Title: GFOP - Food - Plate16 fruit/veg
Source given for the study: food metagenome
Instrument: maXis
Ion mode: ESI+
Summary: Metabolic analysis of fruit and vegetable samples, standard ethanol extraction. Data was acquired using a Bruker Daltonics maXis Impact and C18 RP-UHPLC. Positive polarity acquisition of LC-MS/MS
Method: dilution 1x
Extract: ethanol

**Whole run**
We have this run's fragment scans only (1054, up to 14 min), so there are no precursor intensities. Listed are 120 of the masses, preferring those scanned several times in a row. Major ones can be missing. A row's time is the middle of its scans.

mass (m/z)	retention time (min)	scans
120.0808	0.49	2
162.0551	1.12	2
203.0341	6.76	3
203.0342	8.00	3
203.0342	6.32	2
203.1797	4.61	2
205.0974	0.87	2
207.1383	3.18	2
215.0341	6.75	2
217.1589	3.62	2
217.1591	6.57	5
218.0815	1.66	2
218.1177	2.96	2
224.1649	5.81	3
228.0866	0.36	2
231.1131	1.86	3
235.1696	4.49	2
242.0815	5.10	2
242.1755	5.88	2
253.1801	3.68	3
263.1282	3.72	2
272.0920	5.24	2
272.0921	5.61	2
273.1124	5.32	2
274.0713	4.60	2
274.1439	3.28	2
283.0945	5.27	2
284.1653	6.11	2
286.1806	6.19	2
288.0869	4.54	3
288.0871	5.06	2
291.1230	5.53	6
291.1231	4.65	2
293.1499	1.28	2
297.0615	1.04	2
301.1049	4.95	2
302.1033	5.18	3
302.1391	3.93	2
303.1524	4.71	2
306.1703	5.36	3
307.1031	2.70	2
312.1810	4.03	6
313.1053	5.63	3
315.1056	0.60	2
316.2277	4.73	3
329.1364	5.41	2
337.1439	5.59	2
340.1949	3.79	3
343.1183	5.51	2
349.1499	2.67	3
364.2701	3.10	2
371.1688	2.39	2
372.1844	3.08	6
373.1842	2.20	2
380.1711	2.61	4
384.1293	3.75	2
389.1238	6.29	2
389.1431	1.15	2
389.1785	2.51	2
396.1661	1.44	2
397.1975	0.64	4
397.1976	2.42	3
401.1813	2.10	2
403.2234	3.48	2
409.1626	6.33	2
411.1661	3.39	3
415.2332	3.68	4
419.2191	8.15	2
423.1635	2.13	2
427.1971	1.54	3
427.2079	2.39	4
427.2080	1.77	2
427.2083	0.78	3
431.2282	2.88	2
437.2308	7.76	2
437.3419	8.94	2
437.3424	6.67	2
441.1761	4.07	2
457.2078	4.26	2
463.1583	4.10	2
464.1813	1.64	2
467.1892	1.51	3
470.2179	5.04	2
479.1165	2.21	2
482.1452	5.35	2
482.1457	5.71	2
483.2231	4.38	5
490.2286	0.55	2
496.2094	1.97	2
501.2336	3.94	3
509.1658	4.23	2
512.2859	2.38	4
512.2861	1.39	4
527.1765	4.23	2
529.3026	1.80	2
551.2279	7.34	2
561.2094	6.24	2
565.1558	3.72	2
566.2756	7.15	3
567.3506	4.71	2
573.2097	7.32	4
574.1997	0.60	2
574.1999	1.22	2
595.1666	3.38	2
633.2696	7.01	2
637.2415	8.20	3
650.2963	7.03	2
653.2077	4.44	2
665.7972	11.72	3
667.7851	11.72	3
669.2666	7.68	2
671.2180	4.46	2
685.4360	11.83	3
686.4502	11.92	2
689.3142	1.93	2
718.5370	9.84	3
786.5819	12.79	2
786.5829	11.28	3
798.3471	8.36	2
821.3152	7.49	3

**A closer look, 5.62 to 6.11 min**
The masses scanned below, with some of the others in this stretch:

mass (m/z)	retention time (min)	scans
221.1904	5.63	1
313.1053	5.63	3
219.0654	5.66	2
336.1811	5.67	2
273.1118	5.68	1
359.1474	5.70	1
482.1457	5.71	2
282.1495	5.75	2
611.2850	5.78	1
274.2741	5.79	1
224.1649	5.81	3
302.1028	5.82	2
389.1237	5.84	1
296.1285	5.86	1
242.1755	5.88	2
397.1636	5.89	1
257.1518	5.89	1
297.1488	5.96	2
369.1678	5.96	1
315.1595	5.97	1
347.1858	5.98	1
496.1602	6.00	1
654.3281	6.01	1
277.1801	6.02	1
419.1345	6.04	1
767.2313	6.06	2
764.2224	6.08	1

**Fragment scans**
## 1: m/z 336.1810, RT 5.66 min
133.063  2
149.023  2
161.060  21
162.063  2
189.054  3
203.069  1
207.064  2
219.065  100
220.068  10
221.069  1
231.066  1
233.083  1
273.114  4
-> Composition C18H26NO5+; not identified further.
Peak formulas, by exact mass:
  161.060 C10H9O2+
  219.065 C12H11O4+
Chance of each structure for C18H22O5 [M+NH4]+:
  C=C(C)C(Cc1c(OC)cc(OC)c2ccc(=O)oc12)OCC (in silico) 13%
  something else 87%

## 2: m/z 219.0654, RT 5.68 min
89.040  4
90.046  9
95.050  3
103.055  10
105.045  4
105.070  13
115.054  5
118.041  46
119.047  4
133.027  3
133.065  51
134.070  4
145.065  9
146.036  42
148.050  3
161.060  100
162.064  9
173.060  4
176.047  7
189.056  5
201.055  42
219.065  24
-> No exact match. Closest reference: Anhydrobrazilic Acid, COc1ccc2c(=O)c(CC(=O)O)coc2c1 ([M+H]+ 235.0601), shifted by -15.9949 (-O). 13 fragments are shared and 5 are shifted. That gives C12H10O4 ([M+H]+). Treat the relationship as a lead only.
Peak formulas, by exact mass:
  103.055 C8H7+
  105.070 C8H9+
  115.054 C9H7+
  118.041 C8H6O+•
  133.065 C9H9O+ (loss of C3H2O3)
  145.065 C10H9O+ (loss of C2H2O3)
  146.036 C9H6O2+•
  161.060 C10H9O2+ (loss of C2H2O2)
  173.060 C11H9O2+ (loss of CH2O2)
  219.065 C12H11O4+ (precursor)

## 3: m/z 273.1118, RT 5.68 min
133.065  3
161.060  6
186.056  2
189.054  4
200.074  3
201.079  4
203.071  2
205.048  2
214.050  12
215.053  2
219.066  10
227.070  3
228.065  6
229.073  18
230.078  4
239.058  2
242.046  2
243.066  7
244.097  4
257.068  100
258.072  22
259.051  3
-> Tentative composition C16H17O4+. Another ion of the same compound would help confirm this. Some main peaks are unassigned, so the spectrum may be mixed.

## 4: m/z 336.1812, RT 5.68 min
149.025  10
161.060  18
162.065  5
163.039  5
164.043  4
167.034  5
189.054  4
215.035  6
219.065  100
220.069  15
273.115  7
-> Composition C18H26NO5+; not identified further.
Peak formulas, by exact mass:
  161.060 C10H9O2+
  163.039 C9H7O3+
  167.034 C8H7O4+
  189.054 C11H9O3+
  219.065 C12H11O4+
Chance of each structure for C18H22O5 [M+NH4]+:
  C=C(C)C(Cc1c(OC)cc(OC)c2ccc(=O)oc12)OCC (in silico) 13%
  something else 87%

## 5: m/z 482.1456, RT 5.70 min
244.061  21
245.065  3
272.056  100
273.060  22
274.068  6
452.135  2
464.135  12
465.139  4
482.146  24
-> Likely formula C25H23NO9 ([M+H]+, ion C25H24NO9+). Class: Benzodioxanes.
Peak formulas, by exact mass:
  244.061 C13H10NO4+
  272.056 C14H10NO5+
  464.135 C25H22NO8+ (loss of H2O)
  482.146 C25H24NO9+ (precursor)

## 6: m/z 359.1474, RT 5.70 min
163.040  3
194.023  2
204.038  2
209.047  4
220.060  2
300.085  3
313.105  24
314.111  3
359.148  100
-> Likely formula C18H24O6 ([M+Na]+, ion C18H24NaO6+). Another ion of the same compound would help confirm this.
Peak formulas, by exact mass:
  313.105 C16H18NaO5+ (loss of C2H6O)
  314.111 C16H19NaO5+•
  359.148 C18H24NaO6+ (precursor)

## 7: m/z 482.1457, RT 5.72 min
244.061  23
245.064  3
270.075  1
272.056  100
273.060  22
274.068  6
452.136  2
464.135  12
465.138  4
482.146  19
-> Likely formula C25H23NO9 ([M+H]+, ion C25H24NO9+).
Peak formulas, by exact mass:
  244.061 C13H10NO4+
  272.056 C14H10NO5+
  464.135 C25H22NO8+ (loss of H2O)
  482.146 C25H24NO9+ (precursor)

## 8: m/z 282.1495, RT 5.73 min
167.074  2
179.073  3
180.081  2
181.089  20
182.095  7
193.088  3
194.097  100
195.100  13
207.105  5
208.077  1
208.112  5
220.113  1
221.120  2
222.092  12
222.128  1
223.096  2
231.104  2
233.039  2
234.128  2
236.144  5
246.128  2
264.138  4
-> Likely formula C18H19NO2 ([M+H]+, ion C18H20NO2+).
Peak formulas, by exact mass:
  181.089 C13H11N+•
  182.095 C13H12N+
  194.097 C14H12N+ (loss of C4H8O2)
  208.112 C15H14N+ (loss of C3H6O2)
  222.092 C15H12NO+ (loss of C3H8O)
  236.144 C17H18N+ (loss of CH2O2)

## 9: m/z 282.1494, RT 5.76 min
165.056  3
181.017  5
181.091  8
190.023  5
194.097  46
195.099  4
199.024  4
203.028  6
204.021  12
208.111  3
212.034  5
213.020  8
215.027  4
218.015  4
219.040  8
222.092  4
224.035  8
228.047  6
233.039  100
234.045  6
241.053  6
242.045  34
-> Tentative composition C18H20NO2+. Some main peaks are unassigned, so the spectrum may be mixed.

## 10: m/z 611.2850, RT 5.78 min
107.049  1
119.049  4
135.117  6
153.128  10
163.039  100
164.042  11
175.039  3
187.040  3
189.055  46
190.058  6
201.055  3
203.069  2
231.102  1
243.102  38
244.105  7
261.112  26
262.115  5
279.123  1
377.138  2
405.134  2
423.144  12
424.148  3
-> Likely formula C34H42O10 ([M+H]+, ion C34H43O10+).
Peak formulas, by exact mass:
  135.117 C10H15+
  153.128 C10H17O+
  163.039 C9H7O3+
  189.055 C11H9O3+
  243.102 C15H15O3+
  261.112 C15H17O4+
  423.144 C24H23O7+

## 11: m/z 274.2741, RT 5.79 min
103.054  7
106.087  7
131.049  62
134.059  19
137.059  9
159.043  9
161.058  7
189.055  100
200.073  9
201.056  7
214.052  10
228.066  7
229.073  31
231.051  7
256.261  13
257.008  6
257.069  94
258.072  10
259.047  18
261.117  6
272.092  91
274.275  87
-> Composition C16H36NO2+; not identified further. Some main peaks are unassigned, so the spectrum may be mixed.

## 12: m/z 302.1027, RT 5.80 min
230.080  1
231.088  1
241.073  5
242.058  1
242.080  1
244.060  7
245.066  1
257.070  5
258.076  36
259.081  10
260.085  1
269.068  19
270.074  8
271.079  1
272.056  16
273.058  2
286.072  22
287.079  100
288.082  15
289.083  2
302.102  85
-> Likely formula C16H15NO5 ([M+H]+, ion C16H16NO5+).
Peak formulas, by exact mass:
  244.060 C13H10NO4+ (loss of C3H6O)
  258.076 C14H12NO4+ (loss of C2H4O)
  269.068 C15H11NO4+•
  272.056 C14H10NO5+ (loss of C2H6)
  286.072 C15H12NO5+ (loss of CH4)
  287.079 C15H13NO5+•
  302.102 C16H16NO5+ (precursor)
Chance of each structure for C16H15NO5 [M+H]+:
  Citpressine I, COc1cc(O)c2c(=O)c3ccc(O)c(OC)c3n(C)c2c1 32%
  grandisine I, COc1cc(O)c2c(=O)c3ccc(OC)c(O)c3n(C)c2c1 9%
  something else 59%

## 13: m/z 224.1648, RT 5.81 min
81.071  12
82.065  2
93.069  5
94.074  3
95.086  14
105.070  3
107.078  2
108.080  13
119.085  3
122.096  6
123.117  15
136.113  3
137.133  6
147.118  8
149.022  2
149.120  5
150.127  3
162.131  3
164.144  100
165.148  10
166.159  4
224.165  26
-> Likely formula C13H21NO2 ([M+H]+, ion C13H22NO2+).
Peak formulas, by exact mass:
  81.071 C6H9+
  93.069 C7H9+
  95.086 C7H11+
  108.080 C7H10N+
  122.096 C8H12N+
  123.117 C9H15+
  137.133 C10H17+ (loss of C3H5NO2)
  164.144 C11H18N+ (loss of C2H4O2)
  224.165 C13H22NO2+ (precursor)

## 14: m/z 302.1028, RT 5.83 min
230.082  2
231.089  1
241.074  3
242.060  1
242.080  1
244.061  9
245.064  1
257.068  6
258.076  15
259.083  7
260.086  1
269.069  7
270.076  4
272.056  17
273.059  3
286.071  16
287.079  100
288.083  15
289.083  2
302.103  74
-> Likely formula C16H15NO5 ([M+H]+, ion C16H16NO5+).
Peak formulas, by exact mass:
  244.061 C13H10NO4+ (loss of C3H6O)
  258.076 C14H12NO4+ (loss of C2H4O)
  270.076 C15H12NO4+ (loss of CH4O)
  272.056 C14H10NO5+ (loss of C2H6)
  286.071 C15H12NO5+ (loss of CH4)
  287.079 C15H13NO5+•
  302.103 C16H16NO5+ (precursor)
Chance of each structure for C16H15NO5 [M+H]+:
  Citpressine I, COc1cc(O)c2c(=O)c3ccc(O)c(OC)c3n(C)c2c1 32%
  grandisine I, COc1cc(O)c2c(=O)c3ccc(OC)c(O)c3n(C)c2c1 9%
  something else 59%

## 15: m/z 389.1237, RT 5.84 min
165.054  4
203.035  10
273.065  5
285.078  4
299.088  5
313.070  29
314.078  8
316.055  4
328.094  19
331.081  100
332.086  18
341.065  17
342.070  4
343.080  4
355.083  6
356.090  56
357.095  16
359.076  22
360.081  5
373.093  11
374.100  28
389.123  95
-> C20H20O8, [M+H]+: Artemetin or an isomer (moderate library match). COc1ccc(-c2oc3cc(OC)c(OC)c(O)c3c(=O)c2OC)cc1OC.
Peak formulas, by exact mass:
  165.054 C9H9O3+
  313.070 C17H13O6+ (loss of C3H8O2)
  328.094 C18H16O6+•
  331.081 C17H15O7+ (loss of C3H6O)
  341.065 C18H13O7+
  343.080 C18H15O7+ (loss of C2H6O)
  356.090 C19H16O7+•
  359.076 C18H15O8+ (loss of C2H6)
  374.100 C19H18O8+•
  389.123 C20H21O8+ (precursor)

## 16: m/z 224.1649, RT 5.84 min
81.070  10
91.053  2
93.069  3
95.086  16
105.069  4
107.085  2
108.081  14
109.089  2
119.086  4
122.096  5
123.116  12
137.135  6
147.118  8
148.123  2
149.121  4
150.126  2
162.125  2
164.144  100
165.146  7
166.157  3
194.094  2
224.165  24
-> Likely formula C13H21NO2 ([M+H]+, ion C13H22NO2+).
Peak formulas, by exact mass:
  81.070 C6H9+
  95.086 C7H11+
  105.069 C8H9+
  108.081 C7H10N+
  122.096 C8H12N+
  123.116 C9H15+
  147.118 C11H15+ (loss of C2H7NO2)
  164.144 C11H18N+ (loss of C2H4O2)
  224.165 C13H22NO2+ (precursor)

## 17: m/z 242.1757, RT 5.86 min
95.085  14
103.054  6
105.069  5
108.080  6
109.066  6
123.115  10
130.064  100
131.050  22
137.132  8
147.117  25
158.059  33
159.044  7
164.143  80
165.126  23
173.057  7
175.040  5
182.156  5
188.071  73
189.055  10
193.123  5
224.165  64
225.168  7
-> Composition C13H24NO3+; not identified further. A better scan would help confirm this.

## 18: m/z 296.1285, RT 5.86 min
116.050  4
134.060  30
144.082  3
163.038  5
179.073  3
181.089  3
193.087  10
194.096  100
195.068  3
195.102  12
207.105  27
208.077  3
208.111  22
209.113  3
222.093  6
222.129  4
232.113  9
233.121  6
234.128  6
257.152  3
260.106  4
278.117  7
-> Likely formula C18H17NO3 ([M+H]+, ion C18H18NO3+).
Peak formulas, by exact mass:
  134.060 C8H8NO+
  163.038 C9H7O3+
  194.096 C14H12N+
  207.105 C15H13N+•
  234.128 C17H16N+ (loss of CH2O3)
  278.117 C18H16NO2+ (loss of H2O)

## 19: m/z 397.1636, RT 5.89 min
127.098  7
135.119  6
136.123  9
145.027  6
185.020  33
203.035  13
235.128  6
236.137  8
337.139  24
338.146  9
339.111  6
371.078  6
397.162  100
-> Tentative composition C21H26NaO6+.

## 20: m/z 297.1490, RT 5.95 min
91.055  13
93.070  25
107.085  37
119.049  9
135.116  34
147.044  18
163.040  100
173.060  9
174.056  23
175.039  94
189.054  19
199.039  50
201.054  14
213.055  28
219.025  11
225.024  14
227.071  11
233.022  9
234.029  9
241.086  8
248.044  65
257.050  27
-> Composition C19H21O3+; not identified further.
Peak formulas, by exact mass:
  91.055 C7H7+
  93.070 C7H9+
  107.085 C8H11+
  119.049 C8H7O+
  135.116 C10H15+
  147.044 C9H7O2+
  163.040 C9H7O3+
  173.060 C11H9O2+
  175.039 C10H7O3+
  189.054 C11H9O3+
  199.039 C12H7O3+ (loss of C7H14)
  201.054 C12H9O3+ (loss of C7H12)
  213.055 C13H9O3+ (loss of C6H12)
  227.071 C14H11O3+ (loss of C5H10)
  241.086 C15H13O3+ (loss of C4H8)

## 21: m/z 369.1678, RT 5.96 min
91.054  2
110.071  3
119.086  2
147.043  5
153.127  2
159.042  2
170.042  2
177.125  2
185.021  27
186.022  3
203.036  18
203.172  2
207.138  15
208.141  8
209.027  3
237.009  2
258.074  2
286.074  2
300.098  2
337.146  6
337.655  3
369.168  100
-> Likely formula C20H26O5 ([M+Na]+, ion C20H26NaO5+). Another ion of the same compound would help confirm this.
Peak formulas, by exact mass:
  91.054 C7H7+
  119.086 C9H11+
  147.043 C9H7O2+
  153.127 C10H17O+
  159.042 C8H8NaO2+
  177.125 C10H18NaO+
  185.021 C9H6NaO3+
  207.138 C13H19O2+
  369.168 C20H26NaO5+ (precursor)

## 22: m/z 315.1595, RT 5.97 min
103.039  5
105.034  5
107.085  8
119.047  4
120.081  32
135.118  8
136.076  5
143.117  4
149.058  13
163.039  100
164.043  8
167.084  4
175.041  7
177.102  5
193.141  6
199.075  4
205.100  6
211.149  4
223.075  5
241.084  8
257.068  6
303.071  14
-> Small ions: 120.081 C8H10N+, 107.085 C8H11+. No formula scored well. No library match.

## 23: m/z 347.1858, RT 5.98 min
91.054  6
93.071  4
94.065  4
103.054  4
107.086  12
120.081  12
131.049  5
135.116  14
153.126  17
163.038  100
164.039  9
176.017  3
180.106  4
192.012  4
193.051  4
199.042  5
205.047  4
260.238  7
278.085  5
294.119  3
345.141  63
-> Comes out with scan 21, and together they fit one molecule, C20H26O5, as [M+Na]+ there and [M+H]+ here. Without that clue: Small ions: 120.081 C8H10N+, 91.054 C7H7+. No formula scored well. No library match.

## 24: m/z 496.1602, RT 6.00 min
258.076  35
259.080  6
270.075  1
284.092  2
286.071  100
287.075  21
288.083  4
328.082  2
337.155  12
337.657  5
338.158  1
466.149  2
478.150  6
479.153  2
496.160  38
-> Likely formula C26H25NO9 ([M+H]+, ion C26H26NO9+).
Peak formulas, by exact mass:
  258.076 C14H12NO4+
  286.071 C15H12NO5+
  478.150 C26H24NO8+ (loss of H2O)
  496.160 C26H26NO9+ (precursor)
Chance of each structure for C26H25NO9 [M+H]+:
  COc1cc(O)c2c(=O)c3ccc4c(c3n(C)c2c1)OC(CO)C(c1cc(OC)c(O)c(OC)c1)O4 (in silico) 14%
  something else 86%

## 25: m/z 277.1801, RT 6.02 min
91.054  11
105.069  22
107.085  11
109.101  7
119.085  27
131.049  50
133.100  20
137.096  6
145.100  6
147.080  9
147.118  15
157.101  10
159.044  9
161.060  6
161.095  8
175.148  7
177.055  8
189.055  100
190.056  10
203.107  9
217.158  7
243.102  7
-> Likely formula C17H24O3 ([M+H]+, ion C17H25O3+).

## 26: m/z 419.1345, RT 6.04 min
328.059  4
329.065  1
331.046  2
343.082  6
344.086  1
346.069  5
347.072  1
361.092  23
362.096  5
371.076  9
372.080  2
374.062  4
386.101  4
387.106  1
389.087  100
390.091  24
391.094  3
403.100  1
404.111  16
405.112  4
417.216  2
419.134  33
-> Tentatively 7-Hydroxy-3,3',4',5,6,8-hexamethoxyflavone, COc1ccc(-c2oc3c(OC)c(O)c(OC)c(OC)c3c(=O)c2OC)cc1OC or a related isomer (C21H22O9, [M+H]+). Class: Flavonoids.
Peak formulas, by exact mass:
  343.082 C18H15O7+ (loss of C3H8O2)
  361.092 C18H17O8+ (loss of C3H6O)
  371.076 C19H15O8+
  389.087 C19H17O9+ (loss of C2H6)
  404.111 C20H20O9+•
  419.134 C21H23O9+ (precursor)

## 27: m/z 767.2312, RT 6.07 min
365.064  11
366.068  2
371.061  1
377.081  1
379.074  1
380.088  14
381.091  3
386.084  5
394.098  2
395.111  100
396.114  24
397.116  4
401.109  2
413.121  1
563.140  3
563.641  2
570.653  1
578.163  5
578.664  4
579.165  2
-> Composition C40H40NaO14+; not identified further. Class: Flavonoids.

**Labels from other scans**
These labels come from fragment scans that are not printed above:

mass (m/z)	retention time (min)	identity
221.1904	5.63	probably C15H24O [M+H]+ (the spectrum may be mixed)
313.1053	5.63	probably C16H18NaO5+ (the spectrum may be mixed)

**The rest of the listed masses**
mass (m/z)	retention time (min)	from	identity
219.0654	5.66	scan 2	probably C12H10O4 [M+H]+
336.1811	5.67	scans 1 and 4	C18H26NO5+
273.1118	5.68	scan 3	tentatively C16H17O4+ (the spectrum may be mixed)
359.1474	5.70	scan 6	probably C18H24O6 [M+Na]+
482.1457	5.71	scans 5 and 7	probably C25H23NO9 [M+H]+
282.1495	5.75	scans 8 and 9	probably C18H19NO2 [M+H]+
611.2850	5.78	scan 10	probably C34H42O10 [M+H]+
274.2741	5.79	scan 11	probably C16H36NO2+ (the spectrum may be mixed)
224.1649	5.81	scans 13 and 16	probably C13H21NO2 [M+H]+
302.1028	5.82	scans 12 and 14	probably C16H15NO5 [M+H]+
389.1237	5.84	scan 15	tentatively Artemetin or an isomer, C20H20O8 [M+H]+
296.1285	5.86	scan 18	probably C18H17NO3 [M+H]+
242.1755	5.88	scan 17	probably C13H24NO3+
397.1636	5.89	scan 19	tentatively C21H26NaO6+
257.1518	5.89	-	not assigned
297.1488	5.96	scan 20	C19H21O3+
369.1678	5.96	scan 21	probably C20H26O5 [M+Na]+
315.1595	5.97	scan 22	not assigned
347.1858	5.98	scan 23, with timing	probably [M+H]+ of the molecule that gives 369.1678 (C20H26O5)
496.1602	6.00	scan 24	probably C26H25NO9 [M+H]+
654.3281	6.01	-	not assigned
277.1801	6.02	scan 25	probably C17H24O3 [M+H]+
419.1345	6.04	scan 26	tentatively 7-Hydroxy-3,3',4',5,6,8-hexamethoxyflavone or an isomer, C21H22O9 [M+H]+
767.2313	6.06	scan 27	C40H40NaO14+
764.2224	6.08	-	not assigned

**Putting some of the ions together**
- At 5.96 min, 2 masses probably come from one molecule, C20H26O5: 369.1678 [M+Na]+ and 347.1858 [M+H]+.